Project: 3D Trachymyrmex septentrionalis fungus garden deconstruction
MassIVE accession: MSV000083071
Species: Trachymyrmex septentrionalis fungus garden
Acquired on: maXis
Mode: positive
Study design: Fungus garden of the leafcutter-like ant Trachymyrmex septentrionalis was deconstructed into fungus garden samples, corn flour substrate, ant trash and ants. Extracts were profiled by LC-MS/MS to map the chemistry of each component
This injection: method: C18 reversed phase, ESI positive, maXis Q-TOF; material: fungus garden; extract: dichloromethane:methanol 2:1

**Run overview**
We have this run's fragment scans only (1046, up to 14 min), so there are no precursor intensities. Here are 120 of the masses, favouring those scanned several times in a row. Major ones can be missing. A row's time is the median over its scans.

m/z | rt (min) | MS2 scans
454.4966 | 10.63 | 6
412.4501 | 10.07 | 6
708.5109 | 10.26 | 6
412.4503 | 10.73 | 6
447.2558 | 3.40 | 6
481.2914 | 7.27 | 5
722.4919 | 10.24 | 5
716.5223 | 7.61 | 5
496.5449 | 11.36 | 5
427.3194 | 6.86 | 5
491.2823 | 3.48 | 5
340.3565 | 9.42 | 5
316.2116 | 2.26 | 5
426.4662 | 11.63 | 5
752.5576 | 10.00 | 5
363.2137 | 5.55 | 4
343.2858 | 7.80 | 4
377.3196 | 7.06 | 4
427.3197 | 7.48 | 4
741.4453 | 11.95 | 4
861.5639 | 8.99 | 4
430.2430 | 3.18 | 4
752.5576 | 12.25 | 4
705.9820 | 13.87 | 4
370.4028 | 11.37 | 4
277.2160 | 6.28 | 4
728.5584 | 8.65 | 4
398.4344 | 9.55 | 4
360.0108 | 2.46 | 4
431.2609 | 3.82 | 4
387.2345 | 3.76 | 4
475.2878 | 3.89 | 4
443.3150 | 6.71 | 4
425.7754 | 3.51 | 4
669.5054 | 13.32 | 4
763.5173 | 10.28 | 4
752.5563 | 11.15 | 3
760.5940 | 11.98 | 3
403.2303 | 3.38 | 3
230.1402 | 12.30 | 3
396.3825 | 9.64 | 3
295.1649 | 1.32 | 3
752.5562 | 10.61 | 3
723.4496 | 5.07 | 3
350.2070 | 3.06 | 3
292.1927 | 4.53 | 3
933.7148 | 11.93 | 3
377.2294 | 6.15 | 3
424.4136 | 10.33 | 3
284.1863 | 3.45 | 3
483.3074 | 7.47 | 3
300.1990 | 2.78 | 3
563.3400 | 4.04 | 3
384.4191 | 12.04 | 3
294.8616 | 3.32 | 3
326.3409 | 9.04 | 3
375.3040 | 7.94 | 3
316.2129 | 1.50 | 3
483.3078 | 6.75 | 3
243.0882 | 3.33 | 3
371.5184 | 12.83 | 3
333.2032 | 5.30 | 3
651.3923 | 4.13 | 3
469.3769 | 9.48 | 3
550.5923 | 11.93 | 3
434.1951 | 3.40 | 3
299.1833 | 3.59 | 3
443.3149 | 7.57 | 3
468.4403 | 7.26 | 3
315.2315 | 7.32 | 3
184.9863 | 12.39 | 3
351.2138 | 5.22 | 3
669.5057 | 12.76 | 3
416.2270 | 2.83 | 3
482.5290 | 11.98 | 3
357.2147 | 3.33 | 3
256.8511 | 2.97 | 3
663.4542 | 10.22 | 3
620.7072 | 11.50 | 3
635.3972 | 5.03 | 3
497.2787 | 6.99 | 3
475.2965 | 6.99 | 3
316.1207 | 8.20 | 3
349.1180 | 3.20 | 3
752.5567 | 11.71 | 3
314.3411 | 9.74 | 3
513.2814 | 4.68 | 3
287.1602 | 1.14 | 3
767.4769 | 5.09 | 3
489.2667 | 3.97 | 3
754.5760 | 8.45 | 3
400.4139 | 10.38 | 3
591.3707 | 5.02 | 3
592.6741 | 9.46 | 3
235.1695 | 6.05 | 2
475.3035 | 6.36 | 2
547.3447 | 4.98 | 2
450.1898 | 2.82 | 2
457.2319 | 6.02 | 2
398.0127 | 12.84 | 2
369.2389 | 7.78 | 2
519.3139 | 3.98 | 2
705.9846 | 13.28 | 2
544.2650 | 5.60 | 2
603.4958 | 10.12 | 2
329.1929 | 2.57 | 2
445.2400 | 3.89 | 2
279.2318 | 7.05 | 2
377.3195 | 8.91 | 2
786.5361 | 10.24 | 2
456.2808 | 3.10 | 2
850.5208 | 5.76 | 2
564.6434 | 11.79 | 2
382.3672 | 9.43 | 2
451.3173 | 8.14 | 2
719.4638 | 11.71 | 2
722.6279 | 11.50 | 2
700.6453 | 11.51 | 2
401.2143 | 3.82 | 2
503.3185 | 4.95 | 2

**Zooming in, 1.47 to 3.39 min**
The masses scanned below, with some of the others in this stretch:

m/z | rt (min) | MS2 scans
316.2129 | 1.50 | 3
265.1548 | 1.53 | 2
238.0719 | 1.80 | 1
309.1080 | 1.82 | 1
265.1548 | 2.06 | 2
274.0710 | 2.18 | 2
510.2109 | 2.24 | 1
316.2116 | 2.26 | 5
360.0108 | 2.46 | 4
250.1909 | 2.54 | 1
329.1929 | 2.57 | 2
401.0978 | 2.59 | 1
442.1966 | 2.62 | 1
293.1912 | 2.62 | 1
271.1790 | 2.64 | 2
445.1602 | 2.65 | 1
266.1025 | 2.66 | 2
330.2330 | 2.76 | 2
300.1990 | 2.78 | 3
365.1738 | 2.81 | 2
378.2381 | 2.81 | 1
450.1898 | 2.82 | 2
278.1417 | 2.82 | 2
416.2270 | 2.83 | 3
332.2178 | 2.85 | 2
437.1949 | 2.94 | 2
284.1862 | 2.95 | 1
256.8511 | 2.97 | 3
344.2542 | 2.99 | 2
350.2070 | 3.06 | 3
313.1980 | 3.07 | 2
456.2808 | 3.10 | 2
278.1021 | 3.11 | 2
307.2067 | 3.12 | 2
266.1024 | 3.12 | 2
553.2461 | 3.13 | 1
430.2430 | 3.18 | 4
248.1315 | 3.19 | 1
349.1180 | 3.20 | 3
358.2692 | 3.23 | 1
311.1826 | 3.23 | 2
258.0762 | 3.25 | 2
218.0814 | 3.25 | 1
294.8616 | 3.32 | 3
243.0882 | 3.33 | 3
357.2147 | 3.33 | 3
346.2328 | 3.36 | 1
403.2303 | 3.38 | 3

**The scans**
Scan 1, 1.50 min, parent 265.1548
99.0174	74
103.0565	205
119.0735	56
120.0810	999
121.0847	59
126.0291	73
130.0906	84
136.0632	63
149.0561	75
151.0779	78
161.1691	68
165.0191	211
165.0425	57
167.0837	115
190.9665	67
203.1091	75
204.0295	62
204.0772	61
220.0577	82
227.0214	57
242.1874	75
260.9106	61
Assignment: Ion C14H21N2O3+, likely [M+H]+ of C14H20N2O3; structure open. Confidence 0.96.
Fragment ions:
  120.0810 C8H10N+ (loss of C6H11NO3)

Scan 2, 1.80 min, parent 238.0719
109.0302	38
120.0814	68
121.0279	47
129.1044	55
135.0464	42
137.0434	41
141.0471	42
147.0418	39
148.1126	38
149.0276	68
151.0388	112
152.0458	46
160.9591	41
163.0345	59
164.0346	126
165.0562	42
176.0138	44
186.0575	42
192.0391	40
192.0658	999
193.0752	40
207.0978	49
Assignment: Ion C11H12NO5+, likely [M+H]+ of C11H11NO5; structure open. Confidence 0.93.
Structure candidates for C11H11NO5 [M+H]+, most likely first:
  CC(C(=O)O)N1Cc2c(O)cc(O)cc2C1=O (in silico) 19%
  something else 81%
Fragment ions:
  120.0814 C8H10N+ (loss of C3H2O5)
  121.0279 C7H5O2+ (loss of C4H7NO3)
  151.0388 C8H7O3+ (loss of C3H5NO2)
  164.0346 C8H6NO3+ (loss of C3H6O2)
  165.0562 C9H9O3+ (loss of C2H3NO2)
  192.0658 C10H10NO3+ (loss of CH2O2)

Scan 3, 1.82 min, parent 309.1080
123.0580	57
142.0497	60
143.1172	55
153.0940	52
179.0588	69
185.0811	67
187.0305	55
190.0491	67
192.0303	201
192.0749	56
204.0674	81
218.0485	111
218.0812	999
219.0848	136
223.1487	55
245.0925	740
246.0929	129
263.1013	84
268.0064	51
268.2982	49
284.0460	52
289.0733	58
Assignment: Ion formula probably C14H17N2O6+. Confidence 0.58.
Fragment ions:
  142.0497 C6H8NO3+ (loss of C8H9NO3)
  185.0811 C9H13O4+ (loss of C5H4N2O2)
  192.0303 C9H6NO4+ (loss of C5H11NO2)
  204.0674 C11H10NO3+ (loss of C3H7NO3)
  218.0812 C12H12NO3+ (loss of C2H5NO3)
  245.0925 C13H13N2O3+ (loss of CH2O2 + H2O)

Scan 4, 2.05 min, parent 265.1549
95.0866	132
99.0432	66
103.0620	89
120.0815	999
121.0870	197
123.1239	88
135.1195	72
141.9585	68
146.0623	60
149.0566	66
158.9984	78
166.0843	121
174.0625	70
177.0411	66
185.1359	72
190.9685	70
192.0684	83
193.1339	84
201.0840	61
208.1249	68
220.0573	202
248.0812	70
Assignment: Ion C14H21N2O3+, likely [M+H]+ of C14H20N2O3; structure open. Confidence 0.92.
Fragment ions:
  95.0866 C7H11+ (loss of C7H10N2O3)
  120.0815 C8H10N+ (loss of C6H11NO3)
  193.1339 C11H17N2O+ (loss of C3H4O2)

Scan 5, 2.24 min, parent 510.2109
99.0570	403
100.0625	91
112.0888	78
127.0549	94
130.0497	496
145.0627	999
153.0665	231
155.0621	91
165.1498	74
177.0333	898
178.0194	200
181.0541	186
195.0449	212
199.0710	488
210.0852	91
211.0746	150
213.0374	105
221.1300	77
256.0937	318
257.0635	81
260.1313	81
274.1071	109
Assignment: Low-mass fragments fit 130.0497 C5H8NO3+, 127.0549 C10H7+.

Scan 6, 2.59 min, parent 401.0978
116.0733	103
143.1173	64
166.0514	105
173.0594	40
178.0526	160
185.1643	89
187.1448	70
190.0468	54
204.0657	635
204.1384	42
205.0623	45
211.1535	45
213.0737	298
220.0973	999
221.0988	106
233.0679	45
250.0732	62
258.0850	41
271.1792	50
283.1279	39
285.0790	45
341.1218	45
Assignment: Candidate ion formulas, none certain: C20H21N2O3S2+, score 0.47.

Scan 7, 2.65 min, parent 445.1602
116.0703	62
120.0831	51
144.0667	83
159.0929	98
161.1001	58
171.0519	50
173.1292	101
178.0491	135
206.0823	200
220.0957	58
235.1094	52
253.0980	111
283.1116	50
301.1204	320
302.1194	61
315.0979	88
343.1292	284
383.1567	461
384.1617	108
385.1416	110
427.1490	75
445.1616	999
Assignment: Ion formula probably C22H25N2O8+. Confidence 0.58.
Fragment ions:
  116.0703 C5H10NO2+
  144.0667 C6H10NO3+
  159.0929 C10H11N2+
  173.1292 C8H17N2O2+
  206.0823 C11H12NO3+
  235.1094 C12H15N2O3+
  253.0980 C15H13N2O2+ (loss of C7H12O6)
  283.1116 C21H15O+
  301.1204 C16H17N2O4+ (loss of C6H8O4)
  302.1194 C20H16NO2+
  315.0979 C16H15N2O5+ (loss of C6H10O3)
  343.1292 C18H19N2O5+ (loss of C4H6O3)
  385.1416 C20H21N2O6+ (loss of C2H4O2)
  427.1490 C22H23N2O7+ (loss of H2O)
  445.1616 C22H25N2O8+ precursor

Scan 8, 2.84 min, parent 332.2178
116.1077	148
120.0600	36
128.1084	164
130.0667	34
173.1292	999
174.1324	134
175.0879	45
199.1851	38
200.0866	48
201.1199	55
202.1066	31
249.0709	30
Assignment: Ion C15H30N3O5+, likely [M+H]+ of C15H29N3O5; structure open. Confidence 0.91.
Fragment ions:
  116.1077 C6H14NO+
  128.1084 C7H14NO+
  173.1292 C8H17N2O2+ (loss of C7H13NO3)
  175.0879 C10H11N2O+

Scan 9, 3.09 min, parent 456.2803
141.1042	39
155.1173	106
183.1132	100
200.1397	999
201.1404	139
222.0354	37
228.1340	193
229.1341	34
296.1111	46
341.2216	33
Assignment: Ion C21H38N5O6+, likely [M+H]+ of C21H37N5O6; structure open. This scan alone may not settle the call. Confidence 0.90.
Fragment ions:
  183.1132 C9H15N2O2+
  200.1397 C9H18N3O2+
  228.1340 C10H18N3O3+

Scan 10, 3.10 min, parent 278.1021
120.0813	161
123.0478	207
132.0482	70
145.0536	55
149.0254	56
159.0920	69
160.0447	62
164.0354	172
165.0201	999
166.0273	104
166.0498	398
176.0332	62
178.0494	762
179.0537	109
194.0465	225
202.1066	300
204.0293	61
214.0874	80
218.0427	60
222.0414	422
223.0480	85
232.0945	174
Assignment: The ion is C14H16NO5+. Confidence 0.99.
Fragment ions:
  120.0813 C8H10N+ (loss of C6H6O5)
  164.0354 C8H6NO3+ (loss of C6H10O2)
  166.0273 C8H6O4+•
  166.0498 C8H8NO3+ (loss of C6H8O2)
  178.0494 C9H8NO3+ (loss of C5H8O2)
  194.0465 C9H8NO4+ (loss of C5H8O)
  204.0293 C10H6NO4+ (loss of C4H10O)
  214.0874 C13H12NO2+ (loss of CH2O2 + H2O)
  222.0414 C10H8NO5+ (loss of C4H8)

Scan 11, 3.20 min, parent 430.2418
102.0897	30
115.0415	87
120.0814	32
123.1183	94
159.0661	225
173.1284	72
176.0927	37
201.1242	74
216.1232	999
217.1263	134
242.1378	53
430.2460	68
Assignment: Likely COC(=O)CCC(=O)OCCN1C(C)(C)CC(OC(=O)CCC(=O)OC)CC1(C)C (C21H35NO8, [M+H]+). Confidence 0.77. Class: Carboxylic acids and derivatives.
Structure candidates for C21H35NO8 [M+H]+, most likely first:
  COC(=O)CCC(=O)OCCN1C(C)(C)CC(OC(=O)CCC(=O)OC)CC1(C)C 77%
  something else 23%
Fragment ions:
  123.1183 C9H15+
  159.0661 C7H11O4+ from *CCOC(=O)CCC(=O)OC
  216.1232 C10H18NO4+
  430.2460 C21H36NO8+ precursor

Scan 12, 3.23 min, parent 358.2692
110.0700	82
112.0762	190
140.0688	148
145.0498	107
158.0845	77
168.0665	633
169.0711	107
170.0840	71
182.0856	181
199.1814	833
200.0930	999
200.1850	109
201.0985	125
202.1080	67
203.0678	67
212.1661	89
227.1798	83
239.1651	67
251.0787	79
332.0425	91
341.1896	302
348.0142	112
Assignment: Ion C18H36N3O4+, likely [M+H]+ of C18H35N3O4; structure open. This scan alone may not settle the call. Confidence 0.76.
Structure candidates for C18H35N3O4 [M+H]+, most likely first:
  Leu-leu-leu, CC(C)CC(N)C(=O)NC(CC(C)C)C(=O)NC(CC(C)C)C(=O)O 24%
  Ile-Ile-Ile, CCC(C)C(N)C(=O)NC(C(=O)NC(C(=O)O)C(C)CC)C(C)CC 13%
  Leu-Ile-Ile, CCC(C)C(NC(=O)C(NC(=O)C(N)CC(C)C)C(C)CC)C(=O)O 4%
  Leu-Leu-Ile, CCC(C)C(NC(=O)C(CC(C)C)NC(=O)C(N)CC(C)C)C(=O)O 4%
  something else 55%
Fragment ions:
  112.0762 C6H10NO+
  145.0498 C6H9O4+
  168.0665 C8H10NO3+
  199.1814 C11H23N2O+ (loss of C7H13NO3)
  200.0930 C9H14NO4+ (loss of C9H22N2)
  202.1080 C9H16NO4+ (loss of C9H20N2)
  212.1661 C12H22NO2+ (loss of C6H14N2O2)
  227.1798 C17H23+
  239.1651 C14H23O3+ (loss of C4H13N3O)

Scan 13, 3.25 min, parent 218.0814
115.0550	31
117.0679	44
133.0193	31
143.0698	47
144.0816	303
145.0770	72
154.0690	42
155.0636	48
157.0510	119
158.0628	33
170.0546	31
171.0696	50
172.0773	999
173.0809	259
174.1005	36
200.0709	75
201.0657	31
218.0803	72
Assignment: Ion formula probably C12H12NO3+. This spectrum alone may not be enough to confirm it. Confidence 0.58.
Fragment ions:
  144.0816 C10H10N+ (loss of C2H2O3)
  172.0773 C11H10NO+ (loss of CH2O2)
  200.0709 C12H10NO2+ (loss of H2O)
  218.0803 C12H12NO3+ precursor

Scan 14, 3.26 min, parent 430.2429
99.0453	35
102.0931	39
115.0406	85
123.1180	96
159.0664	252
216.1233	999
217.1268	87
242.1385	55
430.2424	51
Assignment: Likely COC(=O)CCC(=O)OCCN1C(C)(C)CC(OC(=O)CCC(=O)OC)CC1(C)C (C21H35NO8, [M+H]+). Confidence 0.78. Class: Carboxylic acids and derivatives.
Structure candidates for C21H35NO8 [M+H]+, most likely first:
  COC(=O)CCC(=O)OCCN1C(C)(C)CC(OC(=O)CCC(=O)OC)CC1(C)C 78%
  something else 22%
Fragment ions:
  123.1180 C9H15+
  159.0664 C7H11O4+ from *CCOC(=O)CCC(=O)OC
  216.1233 C10H18NO4+
  242.1385 C12H20NO4+ (loss of C9H16O4)
  430.2424 C21H36NO8+ precursor

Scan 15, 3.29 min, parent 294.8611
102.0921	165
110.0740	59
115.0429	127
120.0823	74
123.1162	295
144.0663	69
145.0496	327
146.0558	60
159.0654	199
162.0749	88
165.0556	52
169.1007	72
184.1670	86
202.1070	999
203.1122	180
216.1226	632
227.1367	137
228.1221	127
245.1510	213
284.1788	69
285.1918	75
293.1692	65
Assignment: Unassigned.

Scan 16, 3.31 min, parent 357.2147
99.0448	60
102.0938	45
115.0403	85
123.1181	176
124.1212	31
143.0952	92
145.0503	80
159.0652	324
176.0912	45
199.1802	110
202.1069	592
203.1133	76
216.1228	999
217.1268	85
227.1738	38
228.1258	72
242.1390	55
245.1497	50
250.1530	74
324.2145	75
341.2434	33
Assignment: Reads as magnesium adduct ion (MgC17H34N2O2Cl+). Confidence 0.51.

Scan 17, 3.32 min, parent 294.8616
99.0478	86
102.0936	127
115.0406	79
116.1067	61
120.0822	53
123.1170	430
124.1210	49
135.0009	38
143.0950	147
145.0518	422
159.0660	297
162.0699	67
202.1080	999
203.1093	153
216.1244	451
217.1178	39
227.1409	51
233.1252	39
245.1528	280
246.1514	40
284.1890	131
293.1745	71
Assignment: No annotation.

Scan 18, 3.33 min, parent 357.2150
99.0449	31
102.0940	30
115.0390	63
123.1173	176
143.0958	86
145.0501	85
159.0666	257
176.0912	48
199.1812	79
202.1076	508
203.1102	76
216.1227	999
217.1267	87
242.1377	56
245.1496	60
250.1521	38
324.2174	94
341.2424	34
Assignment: Reads as magnesium adduct ion (MgC17H34N2O2Cl+). Confidence 0.51.

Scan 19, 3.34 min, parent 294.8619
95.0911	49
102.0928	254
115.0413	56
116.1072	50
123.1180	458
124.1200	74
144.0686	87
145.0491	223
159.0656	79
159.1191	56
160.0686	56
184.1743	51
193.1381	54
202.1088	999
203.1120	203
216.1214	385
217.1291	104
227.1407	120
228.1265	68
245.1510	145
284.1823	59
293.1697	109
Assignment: No confident match or formula.

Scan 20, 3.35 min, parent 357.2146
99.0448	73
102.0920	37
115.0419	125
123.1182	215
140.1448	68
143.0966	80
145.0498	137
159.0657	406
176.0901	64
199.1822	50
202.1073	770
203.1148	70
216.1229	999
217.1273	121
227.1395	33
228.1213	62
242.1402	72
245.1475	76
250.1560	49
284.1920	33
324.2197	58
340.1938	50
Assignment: Reads as magnesium adduct ion (MgC17H34N2O2Cl+). Confidence 0.51.

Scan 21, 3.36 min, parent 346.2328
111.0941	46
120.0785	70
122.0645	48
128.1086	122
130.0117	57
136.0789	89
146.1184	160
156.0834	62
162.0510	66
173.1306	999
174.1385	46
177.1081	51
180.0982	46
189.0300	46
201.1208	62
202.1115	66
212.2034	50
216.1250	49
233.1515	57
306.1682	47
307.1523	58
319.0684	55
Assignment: Ion formula probably C16H32N3O5+. This spectrum alone may not be enough to confirm it. Some main peaks are unassigned, so the spectrum may be mixed.

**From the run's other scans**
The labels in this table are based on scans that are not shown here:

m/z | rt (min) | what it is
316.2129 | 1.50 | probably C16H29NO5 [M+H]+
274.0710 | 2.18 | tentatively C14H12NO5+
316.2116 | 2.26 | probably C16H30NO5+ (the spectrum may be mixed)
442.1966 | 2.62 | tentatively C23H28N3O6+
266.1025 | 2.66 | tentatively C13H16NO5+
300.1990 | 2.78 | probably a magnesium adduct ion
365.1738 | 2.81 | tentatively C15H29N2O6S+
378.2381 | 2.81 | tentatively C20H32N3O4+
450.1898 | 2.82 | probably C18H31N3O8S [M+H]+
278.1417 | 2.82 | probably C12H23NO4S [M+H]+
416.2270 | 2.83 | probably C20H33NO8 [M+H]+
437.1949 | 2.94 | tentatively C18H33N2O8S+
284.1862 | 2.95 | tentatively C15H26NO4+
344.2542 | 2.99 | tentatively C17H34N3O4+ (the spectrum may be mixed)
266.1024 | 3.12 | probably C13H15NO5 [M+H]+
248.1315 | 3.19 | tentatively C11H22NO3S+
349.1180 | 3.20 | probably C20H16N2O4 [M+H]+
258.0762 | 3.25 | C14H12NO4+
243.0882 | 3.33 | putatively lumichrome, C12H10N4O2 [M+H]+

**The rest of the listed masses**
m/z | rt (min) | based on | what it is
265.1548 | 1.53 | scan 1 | probably C14H20N2O3 [M+H]+
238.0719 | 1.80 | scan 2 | probably C11H11NO5 [M+H]+
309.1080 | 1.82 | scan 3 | tentatively C14H17N2O6+
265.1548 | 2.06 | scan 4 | probably C14H20N2O3 [M+H]+
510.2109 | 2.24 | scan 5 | unknown
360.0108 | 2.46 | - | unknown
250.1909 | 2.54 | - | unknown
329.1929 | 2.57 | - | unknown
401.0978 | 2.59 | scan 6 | unknown
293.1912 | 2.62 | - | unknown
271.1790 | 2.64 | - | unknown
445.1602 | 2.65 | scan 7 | tentatively C22H25N2O8+
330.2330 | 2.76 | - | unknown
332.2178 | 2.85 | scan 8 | probably C15H29N3O5 [M+H]+
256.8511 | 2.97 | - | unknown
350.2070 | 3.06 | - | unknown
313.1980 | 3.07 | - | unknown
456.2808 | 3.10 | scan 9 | probably C21H37N5O6 [M+H]+
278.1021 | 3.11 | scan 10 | C14H16NO5+
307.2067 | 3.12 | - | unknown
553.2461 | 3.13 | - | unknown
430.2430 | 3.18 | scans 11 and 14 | likely COC(=O)CCC(=O)OCCN1C(C)(C)CC(OC(=O)CCC(=O)OC)CC1(C)C, C21H35NO8 [M+H]+, usually a lab contaminant
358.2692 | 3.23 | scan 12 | probably C18H35N3O4 [M+H]+
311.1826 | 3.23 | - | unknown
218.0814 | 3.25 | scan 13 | tentatively C12H12NO3+
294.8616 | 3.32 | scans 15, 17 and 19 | unknown
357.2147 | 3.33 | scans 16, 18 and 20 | probably a magnesium adduct ion
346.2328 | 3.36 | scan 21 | tentatively C16H32N3O5+ (the spectrum may be mixed)
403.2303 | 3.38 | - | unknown